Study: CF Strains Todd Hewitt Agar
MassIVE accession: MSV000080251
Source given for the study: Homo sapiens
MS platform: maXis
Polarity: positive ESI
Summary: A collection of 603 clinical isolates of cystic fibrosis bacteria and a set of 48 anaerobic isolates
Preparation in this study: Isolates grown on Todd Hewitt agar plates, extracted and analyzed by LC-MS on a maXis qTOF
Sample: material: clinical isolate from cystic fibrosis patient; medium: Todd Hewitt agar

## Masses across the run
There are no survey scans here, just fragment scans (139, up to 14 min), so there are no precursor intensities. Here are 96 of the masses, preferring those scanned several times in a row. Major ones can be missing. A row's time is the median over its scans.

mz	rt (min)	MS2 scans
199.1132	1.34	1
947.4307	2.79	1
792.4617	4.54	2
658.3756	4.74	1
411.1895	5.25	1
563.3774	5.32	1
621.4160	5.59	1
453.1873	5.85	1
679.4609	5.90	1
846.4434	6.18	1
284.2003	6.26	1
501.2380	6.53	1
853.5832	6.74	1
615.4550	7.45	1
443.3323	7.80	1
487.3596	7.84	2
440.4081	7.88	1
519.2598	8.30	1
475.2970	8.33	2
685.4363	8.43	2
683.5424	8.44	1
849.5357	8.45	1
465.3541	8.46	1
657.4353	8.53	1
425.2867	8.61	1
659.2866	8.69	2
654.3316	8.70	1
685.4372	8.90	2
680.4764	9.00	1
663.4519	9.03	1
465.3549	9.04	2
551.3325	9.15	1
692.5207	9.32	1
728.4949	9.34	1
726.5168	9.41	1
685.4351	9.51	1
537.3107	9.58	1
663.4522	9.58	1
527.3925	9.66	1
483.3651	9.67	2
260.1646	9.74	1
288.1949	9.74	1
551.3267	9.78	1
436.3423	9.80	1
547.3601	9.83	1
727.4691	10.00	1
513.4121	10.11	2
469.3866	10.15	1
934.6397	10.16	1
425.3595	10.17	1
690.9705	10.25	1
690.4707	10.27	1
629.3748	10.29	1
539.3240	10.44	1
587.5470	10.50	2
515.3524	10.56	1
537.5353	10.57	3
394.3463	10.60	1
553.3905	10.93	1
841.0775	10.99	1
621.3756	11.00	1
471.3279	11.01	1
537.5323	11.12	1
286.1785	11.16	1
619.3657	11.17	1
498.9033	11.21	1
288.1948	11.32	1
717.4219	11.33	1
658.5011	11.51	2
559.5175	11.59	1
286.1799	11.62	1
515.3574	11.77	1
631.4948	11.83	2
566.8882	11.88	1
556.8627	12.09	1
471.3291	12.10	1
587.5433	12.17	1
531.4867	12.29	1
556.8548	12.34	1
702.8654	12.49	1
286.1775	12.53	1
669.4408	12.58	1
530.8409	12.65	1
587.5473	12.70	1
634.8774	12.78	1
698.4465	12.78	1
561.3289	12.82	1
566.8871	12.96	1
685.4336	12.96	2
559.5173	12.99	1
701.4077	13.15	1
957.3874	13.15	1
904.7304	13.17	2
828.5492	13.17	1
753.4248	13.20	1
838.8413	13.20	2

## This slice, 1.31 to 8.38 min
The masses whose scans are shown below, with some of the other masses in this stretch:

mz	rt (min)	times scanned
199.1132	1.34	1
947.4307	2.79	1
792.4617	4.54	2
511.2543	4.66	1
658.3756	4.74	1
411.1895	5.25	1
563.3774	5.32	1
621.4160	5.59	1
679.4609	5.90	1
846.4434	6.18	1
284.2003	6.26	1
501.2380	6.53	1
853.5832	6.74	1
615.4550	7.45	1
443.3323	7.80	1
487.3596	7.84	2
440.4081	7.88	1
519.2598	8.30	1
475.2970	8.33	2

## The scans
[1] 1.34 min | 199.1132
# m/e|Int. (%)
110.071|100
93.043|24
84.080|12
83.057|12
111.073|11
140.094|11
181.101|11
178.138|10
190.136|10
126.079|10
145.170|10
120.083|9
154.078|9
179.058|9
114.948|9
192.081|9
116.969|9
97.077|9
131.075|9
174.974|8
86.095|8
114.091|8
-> Precursor loses H2O to 181.101. No formula scored well. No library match.

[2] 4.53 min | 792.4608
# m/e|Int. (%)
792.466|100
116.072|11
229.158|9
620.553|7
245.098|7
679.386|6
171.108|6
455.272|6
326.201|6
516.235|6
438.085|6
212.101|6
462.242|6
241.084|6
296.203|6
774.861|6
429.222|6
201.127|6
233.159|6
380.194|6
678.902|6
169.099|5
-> C40H63N7NaO8+; most likely C40H63N7O8 as [M+Na]+. No structure assigned. Another ion of the same compound would help confirm this.
Fragment ions: 792.466 precursor; 326.201 C11H28N5O6+; 233.159 C9H21N4O3+; 229.158 C16H21O+; 201.127 C14H17O+

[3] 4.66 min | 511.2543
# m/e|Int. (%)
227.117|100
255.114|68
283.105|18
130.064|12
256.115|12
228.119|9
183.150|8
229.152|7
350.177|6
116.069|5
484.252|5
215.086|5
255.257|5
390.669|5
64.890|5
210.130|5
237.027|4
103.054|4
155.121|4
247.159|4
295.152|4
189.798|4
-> C27H35N4O6+; most likely C27H34N4O6 as [M+H]+. No structure assigned. This scan alone may not settle the call.
Fragment ions: 283.105 C16H15N2O3+; 227.117 C14H15N2O+; 215.086 C17H11+; 183.150 C10H19N2O+; 130.064 C9H8N+; 116.069 C5H10NO2+; 103.054 C8H7+

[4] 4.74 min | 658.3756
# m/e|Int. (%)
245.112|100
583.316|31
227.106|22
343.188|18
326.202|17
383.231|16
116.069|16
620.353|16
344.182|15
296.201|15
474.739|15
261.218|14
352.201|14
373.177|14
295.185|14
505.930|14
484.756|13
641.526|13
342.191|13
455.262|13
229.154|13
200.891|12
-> Fragments with one fitting formula: 116.069 C5H10NO2+. No formula scored well. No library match.

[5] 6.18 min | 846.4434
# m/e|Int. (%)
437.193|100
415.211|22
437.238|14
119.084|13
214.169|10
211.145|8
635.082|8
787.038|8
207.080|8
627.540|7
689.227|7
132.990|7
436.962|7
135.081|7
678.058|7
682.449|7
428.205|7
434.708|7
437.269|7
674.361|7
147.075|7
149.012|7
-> Ion formula probably C48H64NO12+. Another ion of the same compound would help confirm this.
Fragment ions: 682.449 C44H60NO5+; 674.361 C40H52NO8+; 437.269 C28H37O4+; 437.238 C20H37O10+; 437.193 C26H29O6+; 428.205 C24H30NO6+; 415.211 C24H31O6+; 207.080 C15H11O+; 119.084 C9H11+

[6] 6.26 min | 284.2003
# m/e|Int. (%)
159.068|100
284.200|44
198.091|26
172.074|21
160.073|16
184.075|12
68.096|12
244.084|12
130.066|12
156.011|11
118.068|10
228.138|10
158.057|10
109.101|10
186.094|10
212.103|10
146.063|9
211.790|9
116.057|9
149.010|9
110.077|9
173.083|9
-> C19H26NO+; most likely C19H25NO as [M+H]+. No structure assigned. Class: Quinolines and derivatives.
Chance of each structure for C19H25NO [M+H]+: 3-methyl-2-[(E)-non-1-enyl]-1H-quinolin-4-one, CCCCCCCC=Cc1[nH]c2ccccc2c(=O)c1C, p=0.06; CCCCCCC1CCc2cc(=O)c3ccccc3n2C1 (in silico), p=0.04; other, p=0.90
Fragment ions: 284.200 precursor; 228.138 C15H18NO+ (loss of C4H8); 198.091 C13H12NO+ (loss of C6H14); 184.075 C12H10NO+; 172.074 C11H10NO+; 130.066 C9H8N+; 109.101 C8H13+

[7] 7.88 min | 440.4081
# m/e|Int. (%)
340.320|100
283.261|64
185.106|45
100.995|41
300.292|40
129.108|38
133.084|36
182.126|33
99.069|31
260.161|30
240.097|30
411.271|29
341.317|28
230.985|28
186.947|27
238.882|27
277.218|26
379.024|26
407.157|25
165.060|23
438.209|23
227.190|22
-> Ion formula probably C27H54NO3+. This scan alone may not settle the call. Some main peaks are unassigned, so the spectrum may be mixed.

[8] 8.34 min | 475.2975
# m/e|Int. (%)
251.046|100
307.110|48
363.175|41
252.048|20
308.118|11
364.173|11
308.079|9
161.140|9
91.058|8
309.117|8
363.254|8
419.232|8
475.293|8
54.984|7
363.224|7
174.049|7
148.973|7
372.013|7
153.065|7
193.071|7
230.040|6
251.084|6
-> Ion formula probably C28H44O4P+. This scan alone may not settle the call.
Chance of each structure for C28H43O4P [M+H]+: CC(C)(C)CC(C)(C)c1ccc(OP(=O)(O)Oc2ccc(C(C)(C)CC(C)(C)C)cc2)cc1, p=0.21; bis(4-tert-butylphenyl) 2-ethylhexyl phosphate, CCCCC(CC)COP(=O)(Oc1ccc(C(C)(C)C)cc1)Oc1ccc(C(C)(C)C)cc1, p=0.13; bis(2,4-ditert-butylphenyl) hydrogen phosphate, CC(C)(C)c1ccc(OP(=O)(O)Oc2ccc(C(C)(C)C)cc2C(C)(C)C)c(C(C)(C)C)c1, p=0.06; bis(4-octylphenyl) hydrogen phosphate, CCCCCCCCc1ccc(OP(=O)(O)Oc2ccc(CCCCCCCC)cc2)cc1, p=0.03; other, p=0.57
Fragment ions: 475.293 precursor; 419.232 C24H36O4P+ (loss of C4H8); 307.110 C16H20O4P+

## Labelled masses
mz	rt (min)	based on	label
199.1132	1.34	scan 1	unlabelled
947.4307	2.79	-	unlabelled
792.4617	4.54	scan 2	probably C40H63N7O8 [M+Na]+
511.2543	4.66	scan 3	probably C27H34N4O6 [M+H]+
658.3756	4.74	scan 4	unlabelled
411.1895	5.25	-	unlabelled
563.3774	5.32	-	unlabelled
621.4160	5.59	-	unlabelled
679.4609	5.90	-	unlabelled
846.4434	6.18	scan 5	tentatively C48H64NO12+
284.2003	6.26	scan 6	probably C19H25NO [M+H]+
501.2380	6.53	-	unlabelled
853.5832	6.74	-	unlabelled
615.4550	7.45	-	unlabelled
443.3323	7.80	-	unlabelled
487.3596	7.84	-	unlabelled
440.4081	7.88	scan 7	tentatively C27H54NO3+ (the spectrum may be mixed)
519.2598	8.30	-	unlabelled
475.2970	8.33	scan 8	tentatively C28H44O4P+